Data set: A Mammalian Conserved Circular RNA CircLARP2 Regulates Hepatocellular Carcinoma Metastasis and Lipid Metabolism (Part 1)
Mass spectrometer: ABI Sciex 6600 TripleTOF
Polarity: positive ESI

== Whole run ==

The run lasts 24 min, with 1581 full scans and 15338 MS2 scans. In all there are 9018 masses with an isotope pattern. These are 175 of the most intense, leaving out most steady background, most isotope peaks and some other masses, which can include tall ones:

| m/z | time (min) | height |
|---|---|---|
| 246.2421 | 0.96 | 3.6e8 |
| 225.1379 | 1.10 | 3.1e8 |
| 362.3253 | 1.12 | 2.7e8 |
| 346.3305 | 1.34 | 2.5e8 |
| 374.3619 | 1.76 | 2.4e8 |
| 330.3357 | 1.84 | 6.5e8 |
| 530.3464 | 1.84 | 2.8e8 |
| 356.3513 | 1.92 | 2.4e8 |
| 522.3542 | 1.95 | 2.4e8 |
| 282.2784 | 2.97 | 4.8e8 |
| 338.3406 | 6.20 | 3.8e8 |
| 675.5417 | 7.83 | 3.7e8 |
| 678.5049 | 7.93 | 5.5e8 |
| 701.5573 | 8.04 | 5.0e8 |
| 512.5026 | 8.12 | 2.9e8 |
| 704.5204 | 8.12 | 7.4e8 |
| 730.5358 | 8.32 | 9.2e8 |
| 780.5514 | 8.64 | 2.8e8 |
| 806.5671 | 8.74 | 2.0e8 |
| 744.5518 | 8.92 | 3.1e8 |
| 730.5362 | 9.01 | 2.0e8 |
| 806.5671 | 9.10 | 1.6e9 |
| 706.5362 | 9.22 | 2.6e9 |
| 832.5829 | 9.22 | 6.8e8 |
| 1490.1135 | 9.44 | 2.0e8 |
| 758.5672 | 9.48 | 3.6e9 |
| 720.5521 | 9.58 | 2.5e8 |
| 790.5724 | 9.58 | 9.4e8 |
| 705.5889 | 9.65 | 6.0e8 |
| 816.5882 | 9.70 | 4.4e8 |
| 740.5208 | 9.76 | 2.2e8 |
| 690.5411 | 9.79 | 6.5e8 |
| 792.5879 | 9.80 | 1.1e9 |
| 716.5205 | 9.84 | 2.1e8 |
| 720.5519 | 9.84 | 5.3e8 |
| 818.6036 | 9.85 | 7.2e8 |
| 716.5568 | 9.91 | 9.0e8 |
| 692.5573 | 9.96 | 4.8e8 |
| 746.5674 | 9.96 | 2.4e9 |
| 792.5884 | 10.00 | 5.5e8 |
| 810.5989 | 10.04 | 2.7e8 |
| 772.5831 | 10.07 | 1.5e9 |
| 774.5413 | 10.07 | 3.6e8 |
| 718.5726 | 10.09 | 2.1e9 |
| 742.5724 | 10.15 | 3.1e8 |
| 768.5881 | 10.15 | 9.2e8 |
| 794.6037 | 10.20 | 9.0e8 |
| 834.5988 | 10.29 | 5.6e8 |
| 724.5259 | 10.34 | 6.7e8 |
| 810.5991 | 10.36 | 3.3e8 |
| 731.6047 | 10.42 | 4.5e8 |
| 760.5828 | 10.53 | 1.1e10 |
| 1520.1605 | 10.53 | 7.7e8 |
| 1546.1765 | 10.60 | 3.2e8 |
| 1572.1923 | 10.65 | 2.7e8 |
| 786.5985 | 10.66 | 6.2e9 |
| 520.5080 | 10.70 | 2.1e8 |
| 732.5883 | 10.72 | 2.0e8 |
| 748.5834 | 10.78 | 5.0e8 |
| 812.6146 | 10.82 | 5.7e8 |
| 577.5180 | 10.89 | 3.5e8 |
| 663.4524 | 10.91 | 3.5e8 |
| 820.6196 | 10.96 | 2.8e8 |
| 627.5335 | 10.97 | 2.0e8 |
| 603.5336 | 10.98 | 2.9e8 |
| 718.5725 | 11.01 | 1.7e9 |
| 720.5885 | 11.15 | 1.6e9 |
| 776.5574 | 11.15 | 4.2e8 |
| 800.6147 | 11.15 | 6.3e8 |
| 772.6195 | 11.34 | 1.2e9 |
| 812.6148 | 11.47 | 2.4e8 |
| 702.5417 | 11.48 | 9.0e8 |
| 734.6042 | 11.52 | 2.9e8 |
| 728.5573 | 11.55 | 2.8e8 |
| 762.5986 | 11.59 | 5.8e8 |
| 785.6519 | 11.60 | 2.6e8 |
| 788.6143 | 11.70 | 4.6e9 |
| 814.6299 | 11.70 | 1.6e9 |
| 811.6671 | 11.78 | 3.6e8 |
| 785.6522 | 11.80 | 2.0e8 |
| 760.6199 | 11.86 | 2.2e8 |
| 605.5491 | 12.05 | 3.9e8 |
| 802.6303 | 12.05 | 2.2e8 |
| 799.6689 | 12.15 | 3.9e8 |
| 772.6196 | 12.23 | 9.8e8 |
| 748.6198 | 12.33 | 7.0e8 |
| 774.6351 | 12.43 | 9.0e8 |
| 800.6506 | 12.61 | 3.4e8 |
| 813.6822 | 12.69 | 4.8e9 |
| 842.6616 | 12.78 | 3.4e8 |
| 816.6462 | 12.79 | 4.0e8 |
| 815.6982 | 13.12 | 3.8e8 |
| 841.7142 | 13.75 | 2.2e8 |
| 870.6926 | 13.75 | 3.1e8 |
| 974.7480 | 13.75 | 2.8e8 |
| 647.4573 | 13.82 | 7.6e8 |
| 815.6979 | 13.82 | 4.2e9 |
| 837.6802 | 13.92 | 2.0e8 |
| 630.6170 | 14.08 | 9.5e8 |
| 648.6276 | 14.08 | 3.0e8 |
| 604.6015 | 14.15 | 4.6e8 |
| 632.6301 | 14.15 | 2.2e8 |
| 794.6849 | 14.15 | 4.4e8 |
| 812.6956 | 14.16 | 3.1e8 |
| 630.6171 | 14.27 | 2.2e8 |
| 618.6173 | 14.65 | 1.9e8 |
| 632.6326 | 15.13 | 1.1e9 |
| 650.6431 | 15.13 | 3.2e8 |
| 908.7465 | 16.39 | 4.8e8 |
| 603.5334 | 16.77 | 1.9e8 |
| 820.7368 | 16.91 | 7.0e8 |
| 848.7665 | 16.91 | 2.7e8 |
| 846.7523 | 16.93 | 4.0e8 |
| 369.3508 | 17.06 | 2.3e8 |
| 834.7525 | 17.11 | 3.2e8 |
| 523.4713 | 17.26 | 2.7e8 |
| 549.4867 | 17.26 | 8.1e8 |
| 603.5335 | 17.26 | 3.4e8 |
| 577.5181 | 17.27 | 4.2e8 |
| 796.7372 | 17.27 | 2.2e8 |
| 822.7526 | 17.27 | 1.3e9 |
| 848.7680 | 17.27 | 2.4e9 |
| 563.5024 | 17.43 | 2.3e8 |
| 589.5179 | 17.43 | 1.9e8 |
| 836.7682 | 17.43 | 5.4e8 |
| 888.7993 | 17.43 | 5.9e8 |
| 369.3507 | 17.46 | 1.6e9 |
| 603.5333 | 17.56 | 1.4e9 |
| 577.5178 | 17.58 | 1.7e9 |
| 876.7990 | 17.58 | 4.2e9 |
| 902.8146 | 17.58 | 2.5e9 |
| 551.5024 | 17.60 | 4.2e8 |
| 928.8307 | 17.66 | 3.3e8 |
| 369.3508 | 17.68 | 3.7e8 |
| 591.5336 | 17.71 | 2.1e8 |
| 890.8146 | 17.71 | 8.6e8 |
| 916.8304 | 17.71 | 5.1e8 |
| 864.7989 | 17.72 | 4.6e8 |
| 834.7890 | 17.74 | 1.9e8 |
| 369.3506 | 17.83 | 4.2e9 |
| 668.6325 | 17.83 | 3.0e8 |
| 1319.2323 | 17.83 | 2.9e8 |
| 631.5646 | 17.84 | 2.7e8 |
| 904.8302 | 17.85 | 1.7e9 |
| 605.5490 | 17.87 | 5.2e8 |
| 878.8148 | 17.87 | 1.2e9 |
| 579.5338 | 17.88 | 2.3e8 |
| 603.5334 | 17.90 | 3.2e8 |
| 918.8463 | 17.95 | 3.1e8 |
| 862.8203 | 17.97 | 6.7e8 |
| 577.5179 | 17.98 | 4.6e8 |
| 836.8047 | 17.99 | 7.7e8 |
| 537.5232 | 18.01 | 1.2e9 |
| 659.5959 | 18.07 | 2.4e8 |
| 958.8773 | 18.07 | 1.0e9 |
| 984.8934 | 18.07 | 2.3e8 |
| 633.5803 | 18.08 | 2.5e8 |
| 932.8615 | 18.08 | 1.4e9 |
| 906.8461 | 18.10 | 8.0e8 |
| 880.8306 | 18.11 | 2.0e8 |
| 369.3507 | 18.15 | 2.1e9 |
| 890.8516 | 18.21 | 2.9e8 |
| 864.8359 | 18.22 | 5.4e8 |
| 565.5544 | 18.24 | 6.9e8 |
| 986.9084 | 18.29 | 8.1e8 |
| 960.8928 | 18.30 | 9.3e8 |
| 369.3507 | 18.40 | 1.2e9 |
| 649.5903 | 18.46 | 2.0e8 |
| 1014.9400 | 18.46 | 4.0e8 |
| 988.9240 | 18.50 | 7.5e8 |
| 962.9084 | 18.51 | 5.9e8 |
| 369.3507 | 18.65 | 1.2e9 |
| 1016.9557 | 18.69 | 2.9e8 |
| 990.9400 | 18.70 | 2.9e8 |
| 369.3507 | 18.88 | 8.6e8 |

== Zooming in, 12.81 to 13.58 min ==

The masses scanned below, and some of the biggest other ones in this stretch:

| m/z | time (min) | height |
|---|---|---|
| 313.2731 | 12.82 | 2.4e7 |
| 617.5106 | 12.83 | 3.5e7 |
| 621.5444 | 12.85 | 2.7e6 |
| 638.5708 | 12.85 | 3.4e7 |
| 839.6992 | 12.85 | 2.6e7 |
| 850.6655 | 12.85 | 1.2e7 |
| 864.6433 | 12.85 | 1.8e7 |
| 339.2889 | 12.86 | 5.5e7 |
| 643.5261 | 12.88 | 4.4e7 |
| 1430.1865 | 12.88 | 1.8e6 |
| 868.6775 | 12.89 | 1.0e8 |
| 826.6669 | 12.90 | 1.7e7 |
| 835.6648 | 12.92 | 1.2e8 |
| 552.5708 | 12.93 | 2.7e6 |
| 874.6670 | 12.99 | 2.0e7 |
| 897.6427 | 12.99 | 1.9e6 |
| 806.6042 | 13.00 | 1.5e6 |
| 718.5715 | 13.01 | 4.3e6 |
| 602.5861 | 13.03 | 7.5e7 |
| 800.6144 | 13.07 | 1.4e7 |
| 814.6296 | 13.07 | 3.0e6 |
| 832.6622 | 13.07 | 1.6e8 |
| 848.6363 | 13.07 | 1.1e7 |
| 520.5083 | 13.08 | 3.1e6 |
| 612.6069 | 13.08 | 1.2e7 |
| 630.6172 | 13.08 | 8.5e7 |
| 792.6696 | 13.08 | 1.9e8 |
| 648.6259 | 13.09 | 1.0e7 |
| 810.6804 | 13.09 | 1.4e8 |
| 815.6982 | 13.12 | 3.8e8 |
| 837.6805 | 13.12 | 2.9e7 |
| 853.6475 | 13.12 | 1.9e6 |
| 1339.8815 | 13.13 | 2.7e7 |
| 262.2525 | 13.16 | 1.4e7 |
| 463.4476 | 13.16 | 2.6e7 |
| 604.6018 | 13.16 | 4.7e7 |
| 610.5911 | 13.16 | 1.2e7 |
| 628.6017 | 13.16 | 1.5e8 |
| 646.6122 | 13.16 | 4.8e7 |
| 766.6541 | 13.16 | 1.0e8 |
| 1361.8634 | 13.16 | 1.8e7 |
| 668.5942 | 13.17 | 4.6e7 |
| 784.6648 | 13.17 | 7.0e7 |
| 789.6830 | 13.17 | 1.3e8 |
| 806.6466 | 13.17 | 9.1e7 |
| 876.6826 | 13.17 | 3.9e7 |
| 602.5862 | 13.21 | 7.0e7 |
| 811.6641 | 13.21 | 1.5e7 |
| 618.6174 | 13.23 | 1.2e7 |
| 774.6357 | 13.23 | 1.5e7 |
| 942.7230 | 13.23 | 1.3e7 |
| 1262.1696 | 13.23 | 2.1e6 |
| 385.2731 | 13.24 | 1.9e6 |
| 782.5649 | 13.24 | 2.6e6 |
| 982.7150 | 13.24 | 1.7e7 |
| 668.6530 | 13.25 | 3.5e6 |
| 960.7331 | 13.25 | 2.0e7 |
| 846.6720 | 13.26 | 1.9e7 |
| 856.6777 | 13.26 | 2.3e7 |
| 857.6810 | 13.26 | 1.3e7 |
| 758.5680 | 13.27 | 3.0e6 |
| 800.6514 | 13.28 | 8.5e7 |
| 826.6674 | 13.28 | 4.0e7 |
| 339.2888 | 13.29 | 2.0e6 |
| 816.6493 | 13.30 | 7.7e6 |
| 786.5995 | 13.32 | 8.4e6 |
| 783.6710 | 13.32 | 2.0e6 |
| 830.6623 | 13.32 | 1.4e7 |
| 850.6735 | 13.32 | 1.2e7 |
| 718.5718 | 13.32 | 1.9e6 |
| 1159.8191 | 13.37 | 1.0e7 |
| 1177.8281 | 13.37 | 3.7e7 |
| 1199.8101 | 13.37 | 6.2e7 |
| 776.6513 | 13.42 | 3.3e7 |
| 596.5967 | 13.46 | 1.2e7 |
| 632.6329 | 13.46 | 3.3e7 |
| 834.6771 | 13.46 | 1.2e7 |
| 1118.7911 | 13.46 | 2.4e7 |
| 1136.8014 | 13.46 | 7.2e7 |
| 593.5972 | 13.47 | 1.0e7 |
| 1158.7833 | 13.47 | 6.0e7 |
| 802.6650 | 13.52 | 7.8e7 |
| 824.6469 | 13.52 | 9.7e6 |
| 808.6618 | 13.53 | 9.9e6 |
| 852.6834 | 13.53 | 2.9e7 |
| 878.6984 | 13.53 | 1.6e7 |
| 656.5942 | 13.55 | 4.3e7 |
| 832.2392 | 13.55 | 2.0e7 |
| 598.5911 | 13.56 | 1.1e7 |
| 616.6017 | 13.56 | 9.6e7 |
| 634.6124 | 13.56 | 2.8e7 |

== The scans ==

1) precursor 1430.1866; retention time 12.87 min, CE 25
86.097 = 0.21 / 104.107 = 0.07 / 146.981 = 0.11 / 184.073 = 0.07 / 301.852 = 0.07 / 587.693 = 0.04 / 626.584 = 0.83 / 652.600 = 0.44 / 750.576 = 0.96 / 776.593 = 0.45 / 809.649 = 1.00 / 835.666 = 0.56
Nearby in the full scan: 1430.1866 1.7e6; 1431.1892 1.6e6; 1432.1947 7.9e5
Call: Small ions: 104.107 C5H14NO+, 86.097 C5H12N+.

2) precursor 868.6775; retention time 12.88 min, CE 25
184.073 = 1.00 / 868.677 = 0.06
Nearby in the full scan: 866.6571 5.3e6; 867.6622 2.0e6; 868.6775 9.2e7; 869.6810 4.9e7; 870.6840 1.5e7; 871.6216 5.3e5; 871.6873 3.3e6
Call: Lipid PC 42:3 (C50H94NO8P, [M+H]+); chains and positions are not fixed. Confidence 0.93.
Assigned peaks: 868.677 C50H95NO8P+ precursor; 184.073 C5H15NO4P+

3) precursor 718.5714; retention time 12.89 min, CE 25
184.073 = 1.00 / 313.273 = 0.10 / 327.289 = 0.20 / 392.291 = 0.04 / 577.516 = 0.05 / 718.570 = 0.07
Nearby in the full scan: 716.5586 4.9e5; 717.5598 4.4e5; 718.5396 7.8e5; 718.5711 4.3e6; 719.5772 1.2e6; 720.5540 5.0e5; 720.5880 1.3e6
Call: ether phosphatidylcholine; PC O-32:1; C40H80NO7P; [M+H]+. Only the total of carbons and double bonds is known.
Assigned peaks: 718.570 C40H81NO7P+ precursor; 327.289 C20H39O3+; 313.273 C19H37O3+; 184.073 C5H15NO4P+

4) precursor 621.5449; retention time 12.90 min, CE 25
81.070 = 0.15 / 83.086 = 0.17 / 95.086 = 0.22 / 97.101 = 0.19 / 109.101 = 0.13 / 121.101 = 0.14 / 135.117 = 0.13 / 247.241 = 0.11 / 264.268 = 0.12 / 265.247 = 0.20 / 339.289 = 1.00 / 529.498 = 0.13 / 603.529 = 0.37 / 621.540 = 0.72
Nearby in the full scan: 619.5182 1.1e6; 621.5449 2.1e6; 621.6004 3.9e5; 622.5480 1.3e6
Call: Small ions: 135.117 C10H15+, 121.101 C9H13+, 109.101 C8H13+, 97.101 C7H13+, 95.086 C7H11+, 83.086 C6H11+, 81.070 C6H9+.

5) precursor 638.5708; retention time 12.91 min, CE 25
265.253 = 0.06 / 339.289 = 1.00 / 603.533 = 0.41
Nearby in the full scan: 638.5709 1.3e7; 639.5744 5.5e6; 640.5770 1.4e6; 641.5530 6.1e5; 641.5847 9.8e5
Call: DG 18:1_18:1, C39H72O5, [M+NH4]+; diacylglycerol by its class-specific fragments.
Assigned peaks: 603.533 C39H71O4+; 339.289 C21H39O3+; 265.253 C18H33O+

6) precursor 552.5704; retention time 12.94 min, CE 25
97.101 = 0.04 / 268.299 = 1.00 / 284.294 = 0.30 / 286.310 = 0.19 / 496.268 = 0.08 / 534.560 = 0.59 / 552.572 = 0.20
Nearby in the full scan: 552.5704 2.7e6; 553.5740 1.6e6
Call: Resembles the [M+H]+ spectrum of Cer 38:0;O2 (m/z 596.5976); the precursor differs by -C2H4O. So [M+H]+ of C36H73NO2. The link is tentative.
Assigned peaks: 552.572 C36H74NO2+ precursor; 534.560 C36H72NO+; 284.294 C18H38NO+; 268.299 C18H38N+; 97.101 C7H13+

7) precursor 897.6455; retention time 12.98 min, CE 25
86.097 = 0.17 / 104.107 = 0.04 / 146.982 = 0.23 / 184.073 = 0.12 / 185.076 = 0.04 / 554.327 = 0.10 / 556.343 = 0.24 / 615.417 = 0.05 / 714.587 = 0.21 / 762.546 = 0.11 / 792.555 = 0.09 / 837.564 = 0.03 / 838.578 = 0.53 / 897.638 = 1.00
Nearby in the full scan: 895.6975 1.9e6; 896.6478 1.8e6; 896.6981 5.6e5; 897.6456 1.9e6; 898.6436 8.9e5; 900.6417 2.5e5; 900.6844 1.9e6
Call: Small ions: 104.107 C5H14NO+, 86.097 C5H12N+.

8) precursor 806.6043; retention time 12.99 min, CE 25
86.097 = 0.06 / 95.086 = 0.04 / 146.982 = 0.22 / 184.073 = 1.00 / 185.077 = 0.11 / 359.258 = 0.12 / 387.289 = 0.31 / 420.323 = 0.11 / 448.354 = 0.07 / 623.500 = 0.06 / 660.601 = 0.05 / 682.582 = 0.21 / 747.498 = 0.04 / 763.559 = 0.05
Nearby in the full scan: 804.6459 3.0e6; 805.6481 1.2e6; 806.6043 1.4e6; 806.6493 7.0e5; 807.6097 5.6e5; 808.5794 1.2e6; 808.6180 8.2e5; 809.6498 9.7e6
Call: C47H85NO7P+; most likely C47H84NO7P as [M+H]+. No structure assigned. Confidence 0.77.
Assigned peaks: 623.500 C34H72O7P+; 448.354 C24H51NO4P+; 420.323 C22H47NO4P+; 387.289 C25H39O3+; 359.258 C23H35O3+; 184.073 C5H15NO4P+; 95.086 C7H11+; 86.097 C5H12N+

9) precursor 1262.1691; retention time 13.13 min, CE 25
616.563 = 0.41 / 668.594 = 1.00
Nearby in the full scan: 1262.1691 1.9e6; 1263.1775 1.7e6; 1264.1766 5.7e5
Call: Ion formula probably C80H154N2NaO6+. Another ion of the same compound would help confirm this. Much of the strong signal is not assigned to this ion.

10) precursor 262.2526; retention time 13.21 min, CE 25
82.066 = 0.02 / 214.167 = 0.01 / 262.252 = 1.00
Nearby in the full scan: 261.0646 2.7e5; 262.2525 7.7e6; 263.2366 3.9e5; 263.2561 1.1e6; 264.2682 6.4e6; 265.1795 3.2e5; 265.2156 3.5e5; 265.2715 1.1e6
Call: Composition C18H32N+; not identified further. This scan alone may not settle the call. Confidence 0.94.
Assigned peaks: 262.252 C18H32N+ precursor; 82.066 C5H8N+

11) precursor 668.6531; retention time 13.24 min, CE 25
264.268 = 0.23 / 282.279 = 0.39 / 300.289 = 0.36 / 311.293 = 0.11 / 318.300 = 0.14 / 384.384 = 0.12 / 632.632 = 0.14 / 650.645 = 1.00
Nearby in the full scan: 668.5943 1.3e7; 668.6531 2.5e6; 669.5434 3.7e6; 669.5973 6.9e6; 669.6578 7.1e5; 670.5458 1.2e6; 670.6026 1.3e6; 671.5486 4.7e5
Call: A weak lead: Cer 42:0;O3, C42H85NO4, [M+H]+. Confidence 0.65. The spectrum may be mixed.
Assigned peaks: 650.645 C42H84NO3+; 384.384 C24H50NO2+; 318.300 C18H40NO3+; 300.289 C18H38NO2+; 282.279 C18H36NO+; 264.268 C18H34N+

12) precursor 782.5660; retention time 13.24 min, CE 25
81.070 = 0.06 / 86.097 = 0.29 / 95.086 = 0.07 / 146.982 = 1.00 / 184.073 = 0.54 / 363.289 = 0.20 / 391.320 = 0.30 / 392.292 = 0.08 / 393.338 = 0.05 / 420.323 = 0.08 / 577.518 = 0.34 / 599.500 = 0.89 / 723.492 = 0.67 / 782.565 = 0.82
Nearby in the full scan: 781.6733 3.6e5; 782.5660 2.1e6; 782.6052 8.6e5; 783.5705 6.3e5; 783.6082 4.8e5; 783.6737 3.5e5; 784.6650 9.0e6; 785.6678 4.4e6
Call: Lipid PC 34:1 (C42H82NO8P, [M+Na]+); chains and positions are not fixed. Confidence 0.93.
Assigned peaks: 782.565 C42H82NNaO8P+ precursor; 723.492 C39H73NaO8P+; 599.500 C37H68NaO4+; 577.518 C35H70NaO4+; 391.320 C23H44NaO3+; 363.289 C23H39O3+; 146.982 C2H5NaO4P+; 95.086 C7H11+; 86.097 C5H12N+; 81.070 C6H9+

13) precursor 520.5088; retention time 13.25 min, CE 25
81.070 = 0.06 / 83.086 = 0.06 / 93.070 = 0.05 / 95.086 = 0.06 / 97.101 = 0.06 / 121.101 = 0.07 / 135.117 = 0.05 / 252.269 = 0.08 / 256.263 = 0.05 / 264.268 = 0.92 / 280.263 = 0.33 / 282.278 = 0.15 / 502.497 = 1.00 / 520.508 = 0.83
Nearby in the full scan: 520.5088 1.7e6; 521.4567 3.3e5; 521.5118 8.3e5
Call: The fragments point to ceramide: Cer 18:1;O2/16:0, C34H67NO3, [M+H-H2O]+.
Assigned peaks: 520.508 C34H66NO2+ precursor; 502.497 C34H64NO+; 280.263 C18H34NO+; 264.268 C18H34N+; 256.263 C16H34NO+; 252.269 C17H34N+; 135.117 C10H15+; 121.101 C9H13+; 97.101 C7H13+; 95.086 C7H11+; 93.070 C7H9+; 83.086 C6H11+; 81.070 C6H9+

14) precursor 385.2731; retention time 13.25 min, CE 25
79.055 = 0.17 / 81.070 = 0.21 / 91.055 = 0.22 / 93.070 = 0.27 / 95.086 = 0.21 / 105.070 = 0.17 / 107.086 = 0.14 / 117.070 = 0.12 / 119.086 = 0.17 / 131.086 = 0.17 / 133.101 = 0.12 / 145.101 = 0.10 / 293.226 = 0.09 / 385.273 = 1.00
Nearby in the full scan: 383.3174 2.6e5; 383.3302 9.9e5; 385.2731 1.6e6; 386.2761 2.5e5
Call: Composition C25H37O3+; not identified further. May be an in-source fragment. Confidence 1.00.
Assigned peaks: 385.273 C25H37O3+ precursor; 293.226 C22H29+; 145.101 C11H13+; 133.101 C10H13+; 131.086 C10H11+; 119.086 C9H11+; 117.070 C9H9+; 107.086 C8H11+; 105.070 C8H9+; 95.086 C7H11+; 93.070 C7H9+; 91.055 C7H7+; 81.070 C6H9+; 79.055 C6H7+

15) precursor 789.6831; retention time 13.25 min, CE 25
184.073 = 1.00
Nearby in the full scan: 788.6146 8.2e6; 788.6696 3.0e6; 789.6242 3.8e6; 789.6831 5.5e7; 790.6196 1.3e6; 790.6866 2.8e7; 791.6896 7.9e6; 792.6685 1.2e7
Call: C45H94N2O6P+; most likely C45H93N2O6P as [M+H]+. No structure assigned. Confidence 0.97.
Assigned peaks: 184.073 C5H15NO4P+

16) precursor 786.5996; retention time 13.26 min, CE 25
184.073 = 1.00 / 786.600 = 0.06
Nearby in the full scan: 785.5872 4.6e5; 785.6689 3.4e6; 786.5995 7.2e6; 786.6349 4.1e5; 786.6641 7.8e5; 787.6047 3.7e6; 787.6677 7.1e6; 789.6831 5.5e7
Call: Composition C44H85NO8P+; not identified further. Confidence 1.00.
Assigned peaks: 786.600 C44H85NO8P+ precursor; 184.073 C5H15NO4P+

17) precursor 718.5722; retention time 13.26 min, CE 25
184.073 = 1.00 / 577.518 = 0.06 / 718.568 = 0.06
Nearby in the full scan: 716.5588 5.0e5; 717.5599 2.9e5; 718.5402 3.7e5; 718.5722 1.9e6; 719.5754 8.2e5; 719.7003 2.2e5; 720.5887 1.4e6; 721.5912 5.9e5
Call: C40H81NO7P+; most likely C40H80NO7P as [M+H]+. No structure assigned. Confidence 0.96.
Assigned peaks: 718.568 C40H81NO7P+ precursor; 184.073 C5H15NO4P+

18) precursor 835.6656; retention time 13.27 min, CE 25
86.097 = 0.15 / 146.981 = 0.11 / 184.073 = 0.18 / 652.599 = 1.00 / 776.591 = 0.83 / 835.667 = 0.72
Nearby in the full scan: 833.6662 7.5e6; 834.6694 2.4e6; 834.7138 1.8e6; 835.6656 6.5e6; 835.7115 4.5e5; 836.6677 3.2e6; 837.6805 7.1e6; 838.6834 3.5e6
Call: Lipid SM 42:2;O2 (C47H93N2O6P, [M+Na]+); chains and positions are not fixed. Confidence 0.95.
Assigned peaks: 835.667 C47H93N2NaO6P+ precursor; 776.591 C44H84NNaO6P+; 652.599 C42H79NNaO2+; 146.981 C2H5NaO4P+; 86.097 C5H12N+

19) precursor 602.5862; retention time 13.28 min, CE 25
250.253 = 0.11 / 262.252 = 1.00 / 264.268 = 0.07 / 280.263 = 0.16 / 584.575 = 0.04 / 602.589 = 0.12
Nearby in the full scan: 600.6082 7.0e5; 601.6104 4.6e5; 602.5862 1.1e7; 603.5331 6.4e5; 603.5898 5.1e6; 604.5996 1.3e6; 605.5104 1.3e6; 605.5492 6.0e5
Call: Composition C40H76NO2+; not identified further. Confidence 1.00.
Assigned peaks: 602.589 C40H76NO2+ precursor; 584.575 C40H74NO+; 280.263 C18H34NO+; 264.268 C18H34N+; 262.252 C18H32N+; 250.253 C17H32N+

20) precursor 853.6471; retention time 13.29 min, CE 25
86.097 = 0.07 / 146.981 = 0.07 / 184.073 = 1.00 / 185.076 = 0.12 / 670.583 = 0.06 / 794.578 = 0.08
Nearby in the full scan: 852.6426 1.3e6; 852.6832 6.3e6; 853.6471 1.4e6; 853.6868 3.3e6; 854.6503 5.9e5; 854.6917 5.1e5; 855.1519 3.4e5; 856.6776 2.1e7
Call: Ion formula probably C49H91NO8P+. The spectrum may be mixed.

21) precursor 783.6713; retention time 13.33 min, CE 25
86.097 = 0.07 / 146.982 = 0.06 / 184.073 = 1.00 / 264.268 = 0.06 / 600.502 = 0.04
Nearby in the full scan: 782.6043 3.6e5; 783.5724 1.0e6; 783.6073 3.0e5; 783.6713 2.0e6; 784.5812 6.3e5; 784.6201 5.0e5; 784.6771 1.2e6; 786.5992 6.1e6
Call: A weak lead: SM 41:1;O2, C46H93N2O6P, [M+H-H2O]+. Confidence 0.63.
Assigned peaks: 264.268 C18H34N+; 184.073 C5H15NO4P+; 86.097 C5H12N+

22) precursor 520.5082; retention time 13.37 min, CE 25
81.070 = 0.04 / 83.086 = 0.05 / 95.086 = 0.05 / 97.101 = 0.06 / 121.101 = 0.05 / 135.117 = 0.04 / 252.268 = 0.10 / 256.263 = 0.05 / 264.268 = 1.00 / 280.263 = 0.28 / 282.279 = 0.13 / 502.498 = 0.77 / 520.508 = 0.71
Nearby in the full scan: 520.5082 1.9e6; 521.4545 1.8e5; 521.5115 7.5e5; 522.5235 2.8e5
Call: Level 3: Cer 18:1;O2/16:0 | C34H67NO3 | [M+H-H2O]+.
Assigned peaks: 520.508 C34H66NO2+ precursor; 502.498 C34H64NO+; 282.279 C18H36NO+; 280.263 C18H34NO+; 264.268 C18H34N+; 256.263 C16H34NO+; 252.268 C17H34N+; 135.117 C10H15+; 121.101 C9H13+; 97.101 C7H13+; 95.086 C7H11+; 83.086 C6H11+; 81.070 C6H9+

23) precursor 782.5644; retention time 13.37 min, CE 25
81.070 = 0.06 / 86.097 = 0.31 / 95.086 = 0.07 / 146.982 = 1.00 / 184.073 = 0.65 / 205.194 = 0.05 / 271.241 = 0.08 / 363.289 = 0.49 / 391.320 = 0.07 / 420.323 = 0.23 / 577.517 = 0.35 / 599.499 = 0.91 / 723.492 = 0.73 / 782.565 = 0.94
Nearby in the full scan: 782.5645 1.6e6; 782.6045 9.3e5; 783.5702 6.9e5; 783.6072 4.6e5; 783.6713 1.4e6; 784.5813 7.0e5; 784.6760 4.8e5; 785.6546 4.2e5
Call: Lipid PC 34:1 (C42H82NO8P, [M+Na]+); chains and positions are not fixed. Confidence 0.92.
Assigned peaks: 782.565 C42H82NNaO8P+ precursor; 723.492 C39H73NaO8P+; 577.517 C35H70NaO4+; 271.241 C20H31+; 205.194 C15H25+; 146.982 C2H5NaO4P+; 95.086 C7H11+; 86.097 C5H12N+; 81.070 C6H9+

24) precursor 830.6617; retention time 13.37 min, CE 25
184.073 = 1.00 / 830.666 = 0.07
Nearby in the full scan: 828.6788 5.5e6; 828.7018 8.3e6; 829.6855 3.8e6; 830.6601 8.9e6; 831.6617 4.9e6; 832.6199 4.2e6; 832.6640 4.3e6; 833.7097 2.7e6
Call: PC 39:1, C47H92NO8P, [M+H]+; phosphatidylcholine by its class-specific fragments. Only the total of carbons and double bonds is known.
Assigned peaks: 830.666 C47H93NO8P+ precursor; 184.073 C5H15NO4P+

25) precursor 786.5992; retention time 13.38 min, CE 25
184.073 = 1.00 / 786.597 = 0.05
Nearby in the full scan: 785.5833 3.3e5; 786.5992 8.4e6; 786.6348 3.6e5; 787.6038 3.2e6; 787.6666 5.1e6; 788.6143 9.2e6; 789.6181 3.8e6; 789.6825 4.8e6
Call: Composition C44H85NO8P+; not identified further. Confidence 1.00.
Assigned peaks: 786.597 C44H85NO8P+ precursor; 184.073 C5H15NO4P+

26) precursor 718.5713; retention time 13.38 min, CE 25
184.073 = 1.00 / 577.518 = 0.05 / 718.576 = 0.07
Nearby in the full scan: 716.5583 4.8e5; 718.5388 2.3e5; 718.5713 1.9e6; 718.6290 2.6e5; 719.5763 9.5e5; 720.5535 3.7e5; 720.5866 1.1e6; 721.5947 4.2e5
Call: C40H81NO7P+; most likely C40H80NO7P as [M+H]+. No structure assigned. Confidence 0.96.
Assigned peaks: 718.576 C40H81NO7P+ precursor; 577.518 C37H69O4+; 184.073 C5H15NO4P+

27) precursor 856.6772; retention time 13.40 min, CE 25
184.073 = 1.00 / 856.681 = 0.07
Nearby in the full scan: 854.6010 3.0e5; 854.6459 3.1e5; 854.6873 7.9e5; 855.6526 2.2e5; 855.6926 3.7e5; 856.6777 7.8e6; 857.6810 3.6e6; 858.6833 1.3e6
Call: C49H95NO8P+; most likely C49H94NO8P as [M+H]+. No structure assigned. Confidence 0.99.
Assigned peaks: 856.681 C49H95NO8P+ precursor; 184.073 C5H15NO4P+

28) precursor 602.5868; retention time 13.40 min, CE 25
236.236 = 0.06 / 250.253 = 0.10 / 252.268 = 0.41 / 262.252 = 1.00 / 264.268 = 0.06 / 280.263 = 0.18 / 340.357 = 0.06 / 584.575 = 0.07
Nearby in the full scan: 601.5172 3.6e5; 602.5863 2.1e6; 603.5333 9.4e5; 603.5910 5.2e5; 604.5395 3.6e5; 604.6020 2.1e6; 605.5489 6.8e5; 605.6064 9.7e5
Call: C40H76NO2+; most likely C40H77NO3 as [M+H-H2O]+. No structure assigned. Confidence 0.99.
Assigned peaks: 280.263 C18H34NO+; 264.268 C18H34N+; 262.252 C18H32N+; 252.268 C17H34N+; 250.253 C17H32N+

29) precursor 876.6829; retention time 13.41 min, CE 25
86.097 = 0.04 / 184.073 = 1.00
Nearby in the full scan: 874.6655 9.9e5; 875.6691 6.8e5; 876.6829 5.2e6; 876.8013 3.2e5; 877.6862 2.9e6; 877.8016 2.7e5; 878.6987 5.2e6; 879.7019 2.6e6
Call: Lipid: PC O-44:6 (C52H94NO7P, [M+H]+). Sum composition; the individual chains are not resolved.
Assigned peaks: 184.073 C5H15NO4P+; 86.097 C5H12N+

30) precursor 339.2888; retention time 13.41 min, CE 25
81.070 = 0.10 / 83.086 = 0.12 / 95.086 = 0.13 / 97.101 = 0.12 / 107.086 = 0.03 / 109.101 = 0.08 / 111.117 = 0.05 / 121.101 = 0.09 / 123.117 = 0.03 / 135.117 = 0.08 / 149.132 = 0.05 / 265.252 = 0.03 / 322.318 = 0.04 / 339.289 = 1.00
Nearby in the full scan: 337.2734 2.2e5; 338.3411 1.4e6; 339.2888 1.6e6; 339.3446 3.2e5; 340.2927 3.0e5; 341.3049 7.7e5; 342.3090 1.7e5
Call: Composition C21H39O3+; not identified further. May be an in-source fragment. Confidence 1.00.
Assigned peaks: 339.289 C21H39O3+ precursor; 265.252 C18H33O+; 149.132 C11H17+; 135.117 C10H15+; 123.117 C9H15+; 121.101 C9H13+; 111.117 C8H15+; 109.101 C8H13+; 107.086 C8H11+; 97.101 C7H13+; 95.086 C7H11+; 83.086 C6H11+; 81.070 C6H9+

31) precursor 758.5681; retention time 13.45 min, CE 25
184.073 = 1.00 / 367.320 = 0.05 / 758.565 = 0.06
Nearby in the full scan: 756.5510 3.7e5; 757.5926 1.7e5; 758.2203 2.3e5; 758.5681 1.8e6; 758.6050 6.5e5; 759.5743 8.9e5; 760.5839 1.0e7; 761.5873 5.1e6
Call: phosphatidylcholine; PC 34:2; C42H80NO8P; [M+H]+. Sum composition; the individual chains are not resolved.
Assigned peaks: 758.565 C42H81NO8P+ precursor; 184.073 C5H15NO4P+

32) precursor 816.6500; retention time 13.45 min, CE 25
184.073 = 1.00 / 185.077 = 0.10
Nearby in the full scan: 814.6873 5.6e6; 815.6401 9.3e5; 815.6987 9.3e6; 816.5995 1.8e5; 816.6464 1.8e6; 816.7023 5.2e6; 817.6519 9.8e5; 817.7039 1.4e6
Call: C46H91NO8P+; most likely C46H90NO8P as [M+H]+. No structure assigned. Confidence 1.00.
Assigned peaks: 184.073 C5H15NO4P+

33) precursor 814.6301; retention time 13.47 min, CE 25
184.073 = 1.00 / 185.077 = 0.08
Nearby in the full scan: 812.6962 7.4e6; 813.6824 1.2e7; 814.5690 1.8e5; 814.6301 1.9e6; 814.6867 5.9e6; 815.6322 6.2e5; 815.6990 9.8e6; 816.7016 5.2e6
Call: C46H89NO8P+; most likely C46H88NO8P as [M+H]+. No structure assigned. Confidence 1.00.
Assigned peaks: 184.073 C5H15NO4P+

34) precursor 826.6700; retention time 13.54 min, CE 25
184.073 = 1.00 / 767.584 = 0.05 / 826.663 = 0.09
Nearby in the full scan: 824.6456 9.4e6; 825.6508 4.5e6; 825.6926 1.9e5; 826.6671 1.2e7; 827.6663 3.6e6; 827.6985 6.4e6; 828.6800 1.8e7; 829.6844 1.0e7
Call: Level 3: PC O-40:3 | C48H92NO7P | [M+H]+.
Assigned peaks: 826.663 C48H93NO7P+ precursor; 184.073 C5H15NO4P+

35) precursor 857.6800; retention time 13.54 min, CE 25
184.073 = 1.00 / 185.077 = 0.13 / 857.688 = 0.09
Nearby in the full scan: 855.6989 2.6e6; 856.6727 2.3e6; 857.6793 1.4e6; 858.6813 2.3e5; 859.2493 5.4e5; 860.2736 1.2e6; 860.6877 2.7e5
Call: Ion formula probably C49H95NO8P+.

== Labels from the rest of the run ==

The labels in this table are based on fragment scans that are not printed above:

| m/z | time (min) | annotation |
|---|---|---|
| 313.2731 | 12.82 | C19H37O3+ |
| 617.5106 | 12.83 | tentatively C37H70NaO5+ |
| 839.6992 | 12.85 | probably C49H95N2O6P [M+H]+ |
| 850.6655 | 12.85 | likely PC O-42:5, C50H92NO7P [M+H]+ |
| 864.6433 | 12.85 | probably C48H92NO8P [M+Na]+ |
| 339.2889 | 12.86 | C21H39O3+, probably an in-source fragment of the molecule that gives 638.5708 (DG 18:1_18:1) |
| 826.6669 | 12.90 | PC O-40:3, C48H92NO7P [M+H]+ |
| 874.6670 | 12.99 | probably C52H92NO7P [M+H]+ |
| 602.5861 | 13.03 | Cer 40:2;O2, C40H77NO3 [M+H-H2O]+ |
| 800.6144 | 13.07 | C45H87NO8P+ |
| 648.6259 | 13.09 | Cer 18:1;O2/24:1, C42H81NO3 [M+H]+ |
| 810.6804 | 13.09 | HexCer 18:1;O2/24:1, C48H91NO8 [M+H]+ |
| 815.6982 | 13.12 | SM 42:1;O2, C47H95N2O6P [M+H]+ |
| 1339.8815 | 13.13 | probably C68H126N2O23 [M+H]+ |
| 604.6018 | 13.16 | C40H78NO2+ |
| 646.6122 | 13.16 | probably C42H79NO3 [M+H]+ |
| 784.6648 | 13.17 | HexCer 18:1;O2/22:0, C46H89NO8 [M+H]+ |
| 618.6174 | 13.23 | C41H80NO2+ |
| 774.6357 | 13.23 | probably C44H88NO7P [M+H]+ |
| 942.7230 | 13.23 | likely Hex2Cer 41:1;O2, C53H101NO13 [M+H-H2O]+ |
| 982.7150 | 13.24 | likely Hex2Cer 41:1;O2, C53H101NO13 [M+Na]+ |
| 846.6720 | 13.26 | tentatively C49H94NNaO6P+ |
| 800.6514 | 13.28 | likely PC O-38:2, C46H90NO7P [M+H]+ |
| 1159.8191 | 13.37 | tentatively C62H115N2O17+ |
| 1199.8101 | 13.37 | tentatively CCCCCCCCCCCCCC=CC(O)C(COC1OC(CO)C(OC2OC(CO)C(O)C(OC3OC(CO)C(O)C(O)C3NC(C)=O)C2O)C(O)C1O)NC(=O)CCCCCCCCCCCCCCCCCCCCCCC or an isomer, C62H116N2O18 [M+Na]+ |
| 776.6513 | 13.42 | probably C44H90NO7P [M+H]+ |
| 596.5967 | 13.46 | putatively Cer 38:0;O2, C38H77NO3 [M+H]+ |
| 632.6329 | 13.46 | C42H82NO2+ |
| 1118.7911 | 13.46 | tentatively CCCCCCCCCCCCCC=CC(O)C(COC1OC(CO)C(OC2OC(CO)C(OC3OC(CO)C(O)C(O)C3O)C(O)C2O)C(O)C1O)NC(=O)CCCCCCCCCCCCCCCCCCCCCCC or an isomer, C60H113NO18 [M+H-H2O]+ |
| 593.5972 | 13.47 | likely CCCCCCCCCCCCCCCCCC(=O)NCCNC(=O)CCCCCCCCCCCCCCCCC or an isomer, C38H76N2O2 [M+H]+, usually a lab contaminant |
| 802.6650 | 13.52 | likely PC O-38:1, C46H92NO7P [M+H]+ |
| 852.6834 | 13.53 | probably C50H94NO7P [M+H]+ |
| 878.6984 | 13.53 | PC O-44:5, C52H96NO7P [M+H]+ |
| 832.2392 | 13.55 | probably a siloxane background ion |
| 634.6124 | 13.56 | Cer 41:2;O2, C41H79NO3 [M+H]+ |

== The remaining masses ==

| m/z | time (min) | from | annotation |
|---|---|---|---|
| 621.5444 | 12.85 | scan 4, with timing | probably [M+H]+ of the molecule that gives 638.5708 (DG 18:1_18:1) |
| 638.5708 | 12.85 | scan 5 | DG 18:1_18:1, C39H72O5 [M+NH4]+ |
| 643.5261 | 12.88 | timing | probably [M+Na]+ of the molecule that gives 638.5708 (DG 18:1_18:1) |
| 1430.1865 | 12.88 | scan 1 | no label |
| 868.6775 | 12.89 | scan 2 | PC 42:3, C50H94NO8P [M+H]+ |
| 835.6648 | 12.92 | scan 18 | SM 42:2;O2, C47H93N2O6P [M+Na]+ |
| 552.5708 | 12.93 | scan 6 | probably C36H73NO2 [M+H]+ |
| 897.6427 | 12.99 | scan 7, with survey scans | probably an isotope peak of 896.6484 |
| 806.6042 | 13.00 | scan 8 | probably C47H84NO7P [M+H]+ |
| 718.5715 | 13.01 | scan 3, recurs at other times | PC O-32:1, C40H80NO7P [M+H]+ (perhaps background, or a peak's tail) |
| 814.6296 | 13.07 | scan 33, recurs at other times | probably C46H88NO8P [M+H]+ (perhaps background, or a peak's tail) |
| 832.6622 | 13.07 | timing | probably [M+Na]+ of the molecule that gives 810.6804 (HexCer 18:1;O2/24:1) |
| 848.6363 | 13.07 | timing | probably [M+K]+ of the molecule that gives 810.6804 (HexCer 18:1;O2/24:1) |
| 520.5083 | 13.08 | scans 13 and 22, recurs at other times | Cer 18:1;O2/16:0, C34H67NO3 [M+H-H2O]+ (perhaps background, or a peak's tail) |
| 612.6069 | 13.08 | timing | probably [M+H-2H2O]+ of the molecule that gives 648.6259 (Cer 18:1;O2/24:1) |
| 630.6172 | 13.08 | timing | probably [M+H-H2O]+ of the molecule that gives 648.6259 (Cer 18:1;O2/24:1) |
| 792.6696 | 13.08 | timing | probably [M+H-H2O]+ of the molecule that gives 810.6804 (HexCer 18:1;O2/24:1) |
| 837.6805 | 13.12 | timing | probably [M+Na]+ of the molecule that gives 815.6982 (SM 42:1;O2) |
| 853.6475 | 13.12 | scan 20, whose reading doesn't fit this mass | no label |
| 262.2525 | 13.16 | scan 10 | probably C18H32N+ |
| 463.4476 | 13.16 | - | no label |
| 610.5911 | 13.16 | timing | probably [M+H-2H2O]+ of the molecule that gives 646.6122 (C42H79NO3) |
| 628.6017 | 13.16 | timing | probably [M+H-H2O]+ of the molecule that gives 646.6122 (C42H79NO3) |
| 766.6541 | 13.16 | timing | probably [M+H-H2O]+ of the molecule that gives 784.6648 (HexCer 18:1;O2/22:0) |
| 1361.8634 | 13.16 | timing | probably [M+Na]+ of the molecule that gives 1339.8815 (C68H126N2O23) |
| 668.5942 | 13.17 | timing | probably [M+Na]+ of the molecule that gives 646.6122 (C42H79NO3) |
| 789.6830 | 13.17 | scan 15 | probably C45H93N2O6P [M+H]+ |
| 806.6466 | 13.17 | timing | probably [M+Na]+ of the molecule that gives 784.6648 (HexCer 18:1;O2/22:0) |
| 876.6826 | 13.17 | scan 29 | PC O-44:6, C52H94NO7P [M+H]+ |
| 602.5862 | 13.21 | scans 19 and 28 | probably C40H77NO3 [M+H-H2O]+ |
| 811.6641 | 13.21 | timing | probably [M+Na]+ of the molecule that gives 789.6830 (C45H93N2O6P) |
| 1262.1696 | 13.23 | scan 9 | tentatively C80H154N2NaO6+ (the spectrum may be mixed) |
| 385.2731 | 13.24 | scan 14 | C25H37O3+ |
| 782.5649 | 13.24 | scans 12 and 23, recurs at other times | PC 34:1, C42H82NO8P [M+Na]+ (perhaps background, or a peak's tail) |
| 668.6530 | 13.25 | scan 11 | tentatively Cer 42:0;O3, C42H85NO4 [M+H]+ (the spectrum may be mixed) |
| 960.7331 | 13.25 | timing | probably [M+H]+ of the molecule that gives 982.7150 (likely Hex2Cer 41:1;O2) |
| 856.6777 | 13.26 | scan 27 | probably C49H94NO8P [M+H]+ |
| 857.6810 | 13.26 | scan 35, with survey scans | probably an isotope peak of 856.6777 |
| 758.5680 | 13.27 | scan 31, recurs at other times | PC 34:2, C42H80NO8P [M+H]+ (perhaps background, or a peak's tail) |
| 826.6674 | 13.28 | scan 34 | PC O-40:3, C48H92NO7P [M+H]+ |
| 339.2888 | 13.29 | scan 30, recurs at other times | C21H39O3+ (perhaps background, or a peak's tail) |
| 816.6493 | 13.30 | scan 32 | probably C46H90NO8P [M+H]+ |
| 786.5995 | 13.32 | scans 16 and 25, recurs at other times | C44H85NO8P+ (perhaps background, or a peak's tail) |
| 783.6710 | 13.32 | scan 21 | tentatively SM 41:1;O2, C46H93N2O6P [M+H-H2O]+ |
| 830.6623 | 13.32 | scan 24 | PC 39:1, C47H92NO8P [M+H]+ |
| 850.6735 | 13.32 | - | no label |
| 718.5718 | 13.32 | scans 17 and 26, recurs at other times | probably C40H80NO7P [M+H]+ (perhaps background, or a peak's tail) |
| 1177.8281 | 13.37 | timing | probably [M+H]+ of the molecule that gives 1199.8101 (C62H116N2O18) |
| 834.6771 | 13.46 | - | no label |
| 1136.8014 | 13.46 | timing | probably [M+H]+ of the molecule that gives 1118.7911 (C60H113NO18) |
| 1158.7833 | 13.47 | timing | probably [M+Na]+ of the molecule that gives 1118.7911 (C60H113NO18) |
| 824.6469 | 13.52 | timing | probably [M+Na]+ of the molecule that gives 802.6650 (likely PC O-38:1) |
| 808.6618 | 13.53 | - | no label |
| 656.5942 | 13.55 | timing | probably [M+Na]+ of the molecule that gives 634.6124 (Cer 41:2;O2) |
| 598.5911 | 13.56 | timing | probably [M+H-2H2O]+ of the molecule that gives 634.6124 (Cer 41:2;O2) |
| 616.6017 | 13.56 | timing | probably [M+H-H2O]+ of the molecule that gives 634.6124 (Cer 41:2;O2) |

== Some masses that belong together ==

- At 12.85 min, 4 masses probably come from one molecule, DG 18:1_18:1 (C39H72O5): 638.5708 [M+NH4]+, 621.5444 [M+H]+, 643.5261 [M+Na]+ and 339.2889 fragment.
- At 13.09 min, 4 masses probably come from one molecule, HexCer 18:1;O2/24:1 (C48H91NO8): 810.6804 [M+H]+, 832.6622 [M+Na]+, 848.6363 [M+K]+ and 792.6696 [M+H-H2O]+.
- At 13.09 min, 3 masses probably come from one molecule, Cer 18:1;O2/24:1 (C42H81NO3): 648.6259 [M+H]+, 630.6172 [M+H-H2O]+ and 612.6069 [M+H-2H2O]+.
- At 13.12 min, 2 masses probably come from one molecule, SM 42:1;O2 (C47H95N2O6P): 815.6982 [M+H]+ and 837.6805 [M+Na]+.
- At 13.13 min, 2 masses probably come from one molecule, C68H126N2O23: 1339.8815 [M+H]+ and 1361.8634 [M+Na]+.
- At 13.16 min, 4 masses probably come from one molecule, C42H79NO3: 646.6122 [M+H]+, 668.5942 [M+Na]+, 628.6017 [M+H-H2O]+ and 610.5911 [M+H-2H2O]+.
- At 13.17 min, 3 masses probably come from one molecule, HexCer 18:1;O2/22:0 (C46H89NO8): 784.6648 [M+H]+, 806.6466 [M+Na]+ and 766.6541 [M+H-H2O]+.
- At 13.17 min, 2 masses probably come from one molecule, C45H93N2O6P: 789.6830 [M+H]+ and 811.6641 [M+Na]+.
- At 13.24 min, 2 masses probably come from one molecule, likely Hex2Cer 41:1;O2 (C53H101NO13): 982.7150 [M+Na]+ and 960.7331 [M+H]+.
- At 13.37 min, 2 masses probably come from one molecule, tentatively CCCCCCCCCCCCCC=CC(O)C(COC1OC(CO)C(OC2OC(CO)C(O)C(OC3OC(CO)C(O)C(O)C3NC(C)=O)C2O)C(O)C1O)NC(=O)CCCCCCCCCCCCCCCCCCCCCCC or an isomer (C62H116N2O18): 1199.8101 [M+Na]+ and 1177.8281 [M+H]+.
- At 13.46 min, 3 masses probably come from one molecule, tentatively CCCCCCCCCCCCCC=CC(O)C(COC1OC(CO)C(OC2OC(CO)C(OC3OC(CO)C(O)C(O)C3O)C(O)C2O)C(O)C1O)NC(=O)CCCCCCCCCCCCCCCCCCCCCCC or an isomer (C60H113NO18): 1118.7911 [M+H-H2O]+, 1136.8014 [M+H]+ and 1158.7833 [M+Na]+.
- At 13.52 min, 2 masses probably come from one molecule, likely PC O-38:1 (C46H92NO7P): 802.6650 [M+H]+ and 824.6469 [M+Na]+.
- At 13.56 min, 4 masses probably come from one molecule, Cer 41:2;O2 (C41H79NO3): 634.6124 [M+H]+, 656.5942 [M+Na]+, 616.6017 [M+H-H2O]+ and 598.5911 [M+H-2H2O]+.